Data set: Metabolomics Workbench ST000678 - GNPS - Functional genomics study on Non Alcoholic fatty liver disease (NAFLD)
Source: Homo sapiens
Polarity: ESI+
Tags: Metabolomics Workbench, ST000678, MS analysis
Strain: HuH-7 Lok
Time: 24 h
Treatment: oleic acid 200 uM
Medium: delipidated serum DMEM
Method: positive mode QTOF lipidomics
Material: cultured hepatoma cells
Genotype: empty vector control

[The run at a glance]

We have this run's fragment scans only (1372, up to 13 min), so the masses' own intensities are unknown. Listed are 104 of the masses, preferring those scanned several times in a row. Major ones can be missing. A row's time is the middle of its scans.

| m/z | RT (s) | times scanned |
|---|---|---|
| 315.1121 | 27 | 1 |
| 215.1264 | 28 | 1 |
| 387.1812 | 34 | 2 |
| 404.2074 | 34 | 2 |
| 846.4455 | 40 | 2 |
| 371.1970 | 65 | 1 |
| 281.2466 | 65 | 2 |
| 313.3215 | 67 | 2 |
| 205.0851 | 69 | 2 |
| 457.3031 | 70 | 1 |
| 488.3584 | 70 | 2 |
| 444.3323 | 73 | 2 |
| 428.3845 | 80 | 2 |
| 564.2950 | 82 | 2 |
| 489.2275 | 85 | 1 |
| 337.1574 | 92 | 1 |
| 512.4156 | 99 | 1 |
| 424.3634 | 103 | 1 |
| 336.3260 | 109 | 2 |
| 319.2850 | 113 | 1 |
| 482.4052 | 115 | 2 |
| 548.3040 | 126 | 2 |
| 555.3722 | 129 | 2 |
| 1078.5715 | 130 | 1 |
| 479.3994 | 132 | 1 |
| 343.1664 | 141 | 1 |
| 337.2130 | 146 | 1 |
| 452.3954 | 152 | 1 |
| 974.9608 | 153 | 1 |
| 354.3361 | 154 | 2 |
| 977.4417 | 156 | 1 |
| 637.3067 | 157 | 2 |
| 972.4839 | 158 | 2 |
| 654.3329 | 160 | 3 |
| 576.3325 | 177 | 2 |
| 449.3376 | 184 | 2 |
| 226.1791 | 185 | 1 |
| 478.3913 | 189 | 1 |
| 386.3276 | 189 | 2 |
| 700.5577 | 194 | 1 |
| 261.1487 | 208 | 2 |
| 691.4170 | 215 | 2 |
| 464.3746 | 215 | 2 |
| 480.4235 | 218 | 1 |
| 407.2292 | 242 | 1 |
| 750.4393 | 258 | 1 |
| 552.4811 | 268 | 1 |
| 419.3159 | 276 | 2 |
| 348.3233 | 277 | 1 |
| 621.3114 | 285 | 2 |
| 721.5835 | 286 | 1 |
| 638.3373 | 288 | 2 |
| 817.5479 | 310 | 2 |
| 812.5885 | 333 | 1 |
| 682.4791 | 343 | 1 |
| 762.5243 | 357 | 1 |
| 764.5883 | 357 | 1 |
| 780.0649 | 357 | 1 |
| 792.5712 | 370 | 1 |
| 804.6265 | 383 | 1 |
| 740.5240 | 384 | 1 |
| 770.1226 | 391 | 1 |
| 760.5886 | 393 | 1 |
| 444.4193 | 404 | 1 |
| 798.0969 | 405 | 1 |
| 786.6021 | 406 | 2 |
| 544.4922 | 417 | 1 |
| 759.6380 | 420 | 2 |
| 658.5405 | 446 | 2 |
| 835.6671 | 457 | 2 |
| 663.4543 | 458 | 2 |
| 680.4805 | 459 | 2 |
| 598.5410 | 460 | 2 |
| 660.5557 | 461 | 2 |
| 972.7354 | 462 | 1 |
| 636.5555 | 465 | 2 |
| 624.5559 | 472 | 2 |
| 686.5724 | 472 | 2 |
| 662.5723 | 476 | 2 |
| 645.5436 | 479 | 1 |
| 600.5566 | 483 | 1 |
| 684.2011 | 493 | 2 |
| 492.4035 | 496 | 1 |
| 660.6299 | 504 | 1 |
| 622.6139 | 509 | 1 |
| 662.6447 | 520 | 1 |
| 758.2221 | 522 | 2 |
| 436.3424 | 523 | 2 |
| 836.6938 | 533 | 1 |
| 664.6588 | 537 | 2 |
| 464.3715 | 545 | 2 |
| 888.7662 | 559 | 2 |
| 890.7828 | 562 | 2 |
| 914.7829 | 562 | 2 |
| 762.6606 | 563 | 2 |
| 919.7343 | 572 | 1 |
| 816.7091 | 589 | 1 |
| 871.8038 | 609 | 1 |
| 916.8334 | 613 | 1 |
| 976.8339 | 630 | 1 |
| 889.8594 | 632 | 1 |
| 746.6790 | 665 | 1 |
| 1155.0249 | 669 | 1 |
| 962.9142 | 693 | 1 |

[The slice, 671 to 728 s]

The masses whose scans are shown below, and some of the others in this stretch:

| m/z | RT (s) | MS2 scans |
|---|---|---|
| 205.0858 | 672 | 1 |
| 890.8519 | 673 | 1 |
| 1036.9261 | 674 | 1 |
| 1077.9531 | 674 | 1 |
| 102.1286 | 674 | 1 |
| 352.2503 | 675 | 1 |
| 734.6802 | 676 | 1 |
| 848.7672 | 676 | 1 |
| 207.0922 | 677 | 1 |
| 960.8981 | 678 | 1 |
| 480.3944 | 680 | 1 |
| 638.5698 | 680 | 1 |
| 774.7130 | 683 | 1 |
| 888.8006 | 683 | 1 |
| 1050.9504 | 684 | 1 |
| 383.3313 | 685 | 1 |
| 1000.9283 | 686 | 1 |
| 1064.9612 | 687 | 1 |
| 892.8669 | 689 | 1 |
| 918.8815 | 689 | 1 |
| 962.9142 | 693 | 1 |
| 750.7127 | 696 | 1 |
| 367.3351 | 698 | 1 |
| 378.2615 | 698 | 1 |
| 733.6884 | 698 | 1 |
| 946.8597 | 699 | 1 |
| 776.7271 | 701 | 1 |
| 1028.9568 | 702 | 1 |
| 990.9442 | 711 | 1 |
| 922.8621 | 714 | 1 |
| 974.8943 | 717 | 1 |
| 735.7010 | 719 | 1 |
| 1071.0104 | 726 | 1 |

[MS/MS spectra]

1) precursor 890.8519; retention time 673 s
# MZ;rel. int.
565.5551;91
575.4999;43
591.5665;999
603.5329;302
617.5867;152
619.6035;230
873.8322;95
Best ion formula, uncertain: C57H110NO5+. The selected precursor is its M+2 isotope peak.

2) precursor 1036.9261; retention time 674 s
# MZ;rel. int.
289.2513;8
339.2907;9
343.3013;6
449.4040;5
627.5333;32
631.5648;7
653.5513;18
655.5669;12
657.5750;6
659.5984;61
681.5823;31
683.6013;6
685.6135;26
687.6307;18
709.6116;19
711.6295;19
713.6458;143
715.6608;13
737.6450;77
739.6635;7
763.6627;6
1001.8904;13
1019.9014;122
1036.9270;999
Best ion formula, uncertain: C67H122NO6+.
Assigned peaks:
- 289.2513 C20H33O+
- 339.2907 C21H39O3+
- 627.5333 C41H71O4+
- 631.5648 C41H75O4+
- 653.5513 C43H73O4+
- 655.5669 C43H75O4+
- 659.5984 C43H79O4+
- 681.5823 C45H77O4+
- 685.6135 C45H81O4+
- 709.6116 C47H81O4+
- 711.6295 C47H83O4+
- 713.6458 C47H85O4+
- 715.6608 C47H87O4+
- 737.6450 C49H85O4+
- 739.6635 C49H87O4+
- 763.6627 C51H87O4+
- 1001.8904 C67H117O5+ (H2O + NH3 lost)
- 1019.9014 C67H119O6+ (NH3 lost)
- 1036.9270 C67H122NO6+ (precursor)

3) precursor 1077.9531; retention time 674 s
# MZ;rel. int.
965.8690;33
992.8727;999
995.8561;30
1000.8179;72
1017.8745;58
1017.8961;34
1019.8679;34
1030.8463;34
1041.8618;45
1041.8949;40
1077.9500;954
Best ion formula, uncertain: C69H125N2O6+. Another ion of the same compound would help confirm this.
Assigned peaks:
- 992.8727 C68H114NO3+
- 1077.9500 C69H125N2O6+ (precursor)

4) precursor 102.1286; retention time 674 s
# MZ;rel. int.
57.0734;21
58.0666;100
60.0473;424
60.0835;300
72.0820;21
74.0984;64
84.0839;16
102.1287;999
Best ion formula, uncertain: C6H16N+.

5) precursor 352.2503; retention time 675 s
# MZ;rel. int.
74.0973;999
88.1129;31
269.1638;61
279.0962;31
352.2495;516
Composition C20H34NO4+; not identified further.
Assigned peaks:
- 74.0973 C4H12N+
- 352.2495 C20H34NO4+ (precursor)

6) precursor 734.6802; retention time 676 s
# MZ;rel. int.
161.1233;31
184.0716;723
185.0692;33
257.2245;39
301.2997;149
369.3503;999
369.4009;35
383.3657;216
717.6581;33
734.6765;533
Level 3: CE 23:3 | C50H84O2 | [M+NH4]+. The chain is known only by its carbons and double bonds.
Assigned peaks:
- 369.3503 C27H45+
- 383.3657 C28H47+
- 734.6765 C50H88NO2+ (precursor)

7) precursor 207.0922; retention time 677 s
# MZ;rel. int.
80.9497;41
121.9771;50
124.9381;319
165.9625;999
Likely inorganic or metal-containing ion.

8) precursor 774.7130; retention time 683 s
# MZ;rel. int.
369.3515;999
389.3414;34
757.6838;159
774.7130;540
A weak lead: CE 26:4, C53H88O2, [M+NH4]+.
Assigned peaks:
- 369.3515 C27H45+
- 757.6838 C53H89O2+ (NH3 lost)
- 774.7130 C53H92NO2+ (precursor)

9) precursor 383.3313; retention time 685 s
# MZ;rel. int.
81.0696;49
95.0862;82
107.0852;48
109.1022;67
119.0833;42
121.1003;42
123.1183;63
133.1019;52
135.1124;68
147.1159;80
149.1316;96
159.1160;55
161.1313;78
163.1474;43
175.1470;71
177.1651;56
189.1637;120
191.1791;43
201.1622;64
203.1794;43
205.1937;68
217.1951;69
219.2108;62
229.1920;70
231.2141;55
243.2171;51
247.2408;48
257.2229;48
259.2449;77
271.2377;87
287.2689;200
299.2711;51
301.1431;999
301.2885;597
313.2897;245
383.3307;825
Best ion formula, uncertain: C27H43O+. This spectrum alone may not be enough to confirm it.

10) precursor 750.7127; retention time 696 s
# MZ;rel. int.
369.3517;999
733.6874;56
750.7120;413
cholesteryl ester; CE 24:2; C51H88O2; [M+NH4]+.
Assigned peaks:
- 369.3517 C27H45+
- 733.6874 C51H89O2+ (NH3 lost)
- 750.7120 C51H92NO2+ (precursor)

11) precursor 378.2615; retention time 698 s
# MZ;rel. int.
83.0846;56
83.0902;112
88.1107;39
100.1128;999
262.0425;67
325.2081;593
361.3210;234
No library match. No confident formula. Fragments with one fitting formula: 100.1128 C6H14N+, 83.0846 C6H11+.

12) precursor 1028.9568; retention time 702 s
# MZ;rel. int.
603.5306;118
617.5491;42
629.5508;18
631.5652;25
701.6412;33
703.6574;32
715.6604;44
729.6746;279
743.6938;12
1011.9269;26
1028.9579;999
Likely formula C66H122O6 ([M+NH4]+, ion C66H126NO6+).
Assigned peaks:
- 603.5306 C39H71O4+
- 617.5491 C40H73O4+
- 629.5508 C41H73O4+
- 631.5652 C41H75O4+
- 701.6412 C46H85O4+
- 703.6574 C46H87O4+
- 715.6604 C47H87O4+
- 729.6746 C48H89O4+
- 743.6938 C49H91O4+
- 1011.9269 C66H123O6+ (NH3 lost)
- 1028.9579 C66H126NO6+ (precursor)

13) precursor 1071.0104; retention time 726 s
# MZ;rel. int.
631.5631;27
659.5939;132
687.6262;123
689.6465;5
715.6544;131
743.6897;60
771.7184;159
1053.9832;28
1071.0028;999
Best ion formula, uncertain: C69H132NO6+.
Assigned peaks:
- 631.5631 C41H75O4+
- 659.5939 C43H79O4+
- 687.6262 C45H83O4+
- 743.6897 C49H91O4+
- 771.7184 C51H95O4+
- 1053.9832 C69H129O6+ (NH3 lost)
- 1071.0028 C69H132NO6+ (precursor)

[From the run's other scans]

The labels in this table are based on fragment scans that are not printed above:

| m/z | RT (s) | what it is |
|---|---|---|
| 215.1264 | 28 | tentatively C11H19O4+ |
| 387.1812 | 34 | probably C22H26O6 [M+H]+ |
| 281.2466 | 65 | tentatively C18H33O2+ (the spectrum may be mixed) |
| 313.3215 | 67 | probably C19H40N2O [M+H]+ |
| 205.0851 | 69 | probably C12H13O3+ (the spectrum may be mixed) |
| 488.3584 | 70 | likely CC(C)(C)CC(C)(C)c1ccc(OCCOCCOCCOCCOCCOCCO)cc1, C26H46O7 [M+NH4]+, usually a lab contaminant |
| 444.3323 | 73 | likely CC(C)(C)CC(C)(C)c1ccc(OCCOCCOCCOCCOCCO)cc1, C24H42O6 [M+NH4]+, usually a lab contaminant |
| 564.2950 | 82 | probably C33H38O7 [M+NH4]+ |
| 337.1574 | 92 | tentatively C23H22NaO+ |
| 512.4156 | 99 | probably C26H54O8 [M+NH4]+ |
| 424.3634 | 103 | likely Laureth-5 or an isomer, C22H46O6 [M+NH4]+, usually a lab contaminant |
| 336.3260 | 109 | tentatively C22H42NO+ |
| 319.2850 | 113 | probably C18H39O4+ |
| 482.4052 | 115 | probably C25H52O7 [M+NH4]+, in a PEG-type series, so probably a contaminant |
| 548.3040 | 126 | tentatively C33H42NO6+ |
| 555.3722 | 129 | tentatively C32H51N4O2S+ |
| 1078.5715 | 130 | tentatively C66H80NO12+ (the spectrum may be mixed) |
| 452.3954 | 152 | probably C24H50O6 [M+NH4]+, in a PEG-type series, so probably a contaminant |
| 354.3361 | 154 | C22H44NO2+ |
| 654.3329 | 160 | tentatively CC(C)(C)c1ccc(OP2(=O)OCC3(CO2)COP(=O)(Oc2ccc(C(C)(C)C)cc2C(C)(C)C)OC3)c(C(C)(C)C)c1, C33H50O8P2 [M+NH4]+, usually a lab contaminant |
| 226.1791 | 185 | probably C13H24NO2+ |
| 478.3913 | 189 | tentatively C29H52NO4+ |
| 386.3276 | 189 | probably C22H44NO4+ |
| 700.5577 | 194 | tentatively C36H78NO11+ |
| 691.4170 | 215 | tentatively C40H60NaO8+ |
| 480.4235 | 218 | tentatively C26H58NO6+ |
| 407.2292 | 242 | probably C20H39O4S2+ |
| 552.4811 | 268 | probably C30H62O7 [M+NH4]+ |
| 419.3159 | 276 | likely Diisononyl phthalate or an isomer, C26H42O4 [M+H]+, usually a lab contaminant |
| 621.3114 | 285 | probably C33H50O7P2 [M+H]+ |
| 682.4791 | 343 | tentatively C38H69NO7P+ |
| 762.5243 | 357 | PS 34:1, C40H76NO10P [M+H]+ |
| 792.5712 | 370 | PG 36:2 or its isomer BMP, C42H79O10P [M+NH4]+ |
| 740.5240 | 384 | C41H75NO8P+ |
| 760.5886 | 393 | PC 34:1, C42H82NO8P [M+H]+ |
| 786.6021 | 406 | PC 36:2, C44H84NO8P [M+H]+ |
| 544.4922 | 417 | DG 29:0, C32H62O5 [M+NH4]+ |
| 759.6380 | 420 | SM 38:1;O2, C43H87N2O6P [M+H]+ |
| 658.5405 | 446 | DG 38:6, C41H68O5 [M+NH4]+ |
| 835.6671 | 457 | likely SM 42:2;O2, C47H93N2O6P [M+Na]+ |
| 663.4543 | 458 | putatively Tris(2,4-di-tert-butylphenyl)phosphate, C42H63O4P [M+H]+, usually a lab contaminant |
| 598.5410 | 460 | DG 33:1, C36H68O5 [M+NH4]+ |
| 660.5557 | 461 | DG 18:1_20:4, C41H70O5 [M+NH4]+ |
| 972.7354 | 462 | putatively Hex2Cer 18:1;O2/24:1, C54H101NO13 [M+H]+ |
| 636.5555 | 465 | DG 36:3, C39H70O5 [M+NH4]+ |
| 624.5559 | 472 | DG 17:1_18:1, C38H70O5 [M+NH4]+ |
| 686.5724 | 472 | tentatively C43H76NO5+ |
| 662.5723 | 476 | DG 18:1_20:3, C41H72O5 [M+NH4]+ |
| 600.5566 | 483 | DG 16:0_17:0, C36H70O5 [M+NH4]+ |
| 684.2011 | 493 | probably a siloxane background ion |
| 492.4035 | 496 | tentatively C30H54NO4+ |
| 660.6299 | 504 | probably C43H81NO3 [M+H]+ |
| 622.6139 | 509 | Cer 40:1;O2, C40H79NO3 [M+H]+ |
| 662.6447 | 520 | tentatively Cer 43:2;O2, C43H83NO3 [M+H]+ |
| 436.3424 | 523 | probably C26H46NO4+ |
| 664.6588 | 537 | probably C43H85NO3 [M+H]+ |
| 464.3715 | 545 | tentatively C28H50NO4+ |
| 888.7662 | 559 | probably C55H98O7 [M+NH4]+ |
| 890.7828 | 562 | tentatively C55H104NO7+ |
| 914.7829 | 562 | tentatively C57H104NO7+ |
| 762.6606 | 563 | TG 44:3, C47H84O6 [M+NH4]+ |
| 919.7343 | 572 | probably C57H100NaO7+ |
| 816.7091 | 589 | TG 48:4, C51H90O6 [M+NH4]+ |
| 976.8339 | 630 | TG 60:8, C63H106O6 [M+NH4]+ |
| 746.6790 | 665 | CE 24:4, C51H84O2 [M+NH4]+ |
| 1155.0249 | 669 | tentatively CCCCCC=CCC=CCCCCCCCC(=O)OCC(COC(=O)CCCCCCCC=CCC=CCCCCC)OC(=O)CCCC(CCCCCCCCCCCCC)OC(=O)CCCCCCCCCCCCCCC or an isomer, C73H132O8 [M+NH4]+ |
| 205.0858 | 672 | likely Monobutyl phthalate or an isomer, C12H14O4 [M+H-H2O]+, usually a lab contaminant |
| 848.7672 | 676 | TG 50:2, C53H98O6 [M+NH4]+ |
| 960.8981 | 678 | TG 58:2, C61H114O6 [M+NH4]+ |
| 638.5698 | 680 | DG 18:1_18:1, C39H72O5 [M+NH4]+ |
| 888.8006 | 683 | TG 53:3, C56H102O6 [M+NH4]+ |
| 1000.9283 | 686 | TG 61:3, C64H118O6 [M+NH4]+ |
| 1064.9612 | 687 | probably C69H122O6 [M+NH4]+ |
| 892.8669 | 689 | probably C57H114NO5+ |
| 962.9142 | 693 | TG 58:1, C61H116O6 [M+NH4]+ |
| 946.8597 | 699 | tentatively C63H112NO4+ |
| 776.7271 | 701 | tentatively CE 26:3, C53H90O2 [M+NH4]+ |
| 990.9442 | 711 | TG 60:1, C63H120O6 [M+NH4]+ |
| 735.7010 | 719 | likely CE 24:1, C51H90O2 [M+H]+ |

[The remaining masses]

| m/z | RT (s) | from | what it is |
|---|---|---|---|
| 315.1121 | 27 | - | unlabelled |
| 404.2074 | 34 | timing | probably [M+NH4]+ of the molecule that gives 387.1812 (C22H26O6) |
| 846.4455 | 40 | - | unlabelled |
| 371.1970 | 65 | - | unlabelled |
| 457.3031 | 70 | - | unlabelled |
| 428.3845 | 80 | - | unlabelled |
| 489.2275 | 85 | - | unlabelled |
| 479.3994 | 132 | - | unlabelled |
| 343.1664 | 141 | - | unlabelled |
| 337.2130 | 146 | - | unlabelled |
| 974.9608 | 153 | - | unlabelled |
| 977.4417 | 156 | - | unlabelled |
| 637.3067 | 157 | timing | probably [M+H]+ of the molecule that gives 654.3329 (C33H50O8P2), usually a lab contaminant |
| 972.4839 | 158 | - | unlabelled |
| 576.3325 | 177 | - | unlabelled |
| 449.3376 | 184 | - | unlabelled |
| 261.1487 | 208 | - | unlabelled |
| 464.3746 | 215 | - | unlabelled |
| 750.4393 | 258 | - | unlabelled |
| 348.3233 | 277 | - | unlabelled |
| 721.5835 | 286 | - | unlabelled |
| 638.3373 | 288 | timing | probably [M+NH4]+ of the molecule that gives 621.3114 (C33H50O7P2) |
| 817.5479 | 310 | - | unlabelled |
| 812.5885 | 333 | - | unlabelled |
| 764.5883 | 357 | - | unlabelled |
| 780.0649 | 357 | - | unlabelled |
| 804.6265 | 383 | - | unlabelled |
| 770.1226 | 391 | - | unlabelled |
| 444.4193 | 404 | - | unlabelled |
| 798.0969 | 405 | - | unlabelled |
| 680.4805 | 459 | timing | probably [M+NH4]+ of the molecule that gives 663.4543 (putatively Tris(2,4-di-tert-butylphenyl)phosphate), usually a lab contaminant |
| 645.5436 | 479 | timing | probably [M+H]+ of the molecule that gives 662.5723 (DG 18:1_20:3) |
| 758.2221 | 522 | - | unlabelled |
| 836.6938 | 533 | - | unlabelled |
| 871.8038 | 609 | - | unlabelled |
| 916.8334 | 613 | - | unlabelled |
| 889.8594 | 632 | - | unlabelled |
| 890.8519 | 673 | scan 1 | perhaps an isotope peak of C57H110NO5+ |
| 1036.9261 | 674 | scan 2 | tentatively C67H122NO6+ |
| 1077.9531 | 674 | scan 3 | tentatively C69H125N2O6+ |
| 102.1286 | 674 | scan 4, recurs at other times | tentatively C6H16N+ (perhaps background, or a peak's tail) |
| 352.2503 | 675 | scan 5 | C20H34NO4+ |
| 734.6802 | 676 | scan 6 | CE 23:3, C50H84O2 [M+NH4]+ |
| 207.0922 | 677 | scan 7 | probably an inorganic or metal-containing ion |
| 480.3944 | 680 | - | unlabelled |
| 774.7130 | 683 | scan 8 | tentatively CE 26:4, C53H88O2 [M+NH4]+ |
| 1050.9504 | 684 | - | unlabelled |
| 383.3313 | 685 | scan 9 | tentatively C27H43O+ |
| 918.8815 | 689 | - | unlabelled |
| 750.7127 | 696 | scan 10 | CE 24:2, C51H88O2 [M+NH4]+ |
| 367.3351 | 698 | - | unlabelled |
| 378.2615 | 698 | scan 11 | unlabelled |
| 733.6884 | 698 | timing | probably [M+H]+ of the molecule that gives 750.7127 (CE 24:2) |
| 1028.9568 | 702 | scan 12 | probably C66H122O6 [M+NH4]+ |
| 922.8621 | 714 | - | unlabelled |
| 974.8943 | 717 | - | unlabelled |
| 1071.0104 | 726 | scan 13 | tentatively C69H132NO6+ |

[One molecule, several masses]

- At 34 s, 2 masses probably come from one molecule, C22H26O6: 387.1812 [M+H]+ and 404.2074 [M+NH4]+.
- At 160 s, 2 masses probably come from one molecule, tentatively CC(C)(C)c1ccc(OP2(=O)OCC3(CO2)COP(=O)(Oc2ccc(C(C)(C)C)cc2C(C)(C)C)OC3)c(C(C)(C)C)c1 (C33H50O8P2), usually a lab contaminant: 654.3329 [M+NH4]+ and 637.3067 [M+H]+.
- At 285 s, 2 masses probably come from one molecule, C33H50O7P2: 621.3114 [M+H]+ and 638.3373 [M+NH4]+.
- At 458 s, 2 masses probably come from one molecule, putatively Tris(2,4-di-tert-butylphenyl)phosphate (C42H63O4P), usually a lab contaminant: 663.4543 [M+H]+ and 680.4805 [M+NH4]+.
- At 476 s, 2 masses probably come from one molecule, DG 18:1_20:3 (C41H72O5): 662.5723 [M+NH4]+ and 645.5436 [M+H]+.
- At 696 s, 2 masses probably come from one molecule, CE 24:2 (C51H88O2): 750.7127 [M+NH4]+ and 733.6884 [M+H]+.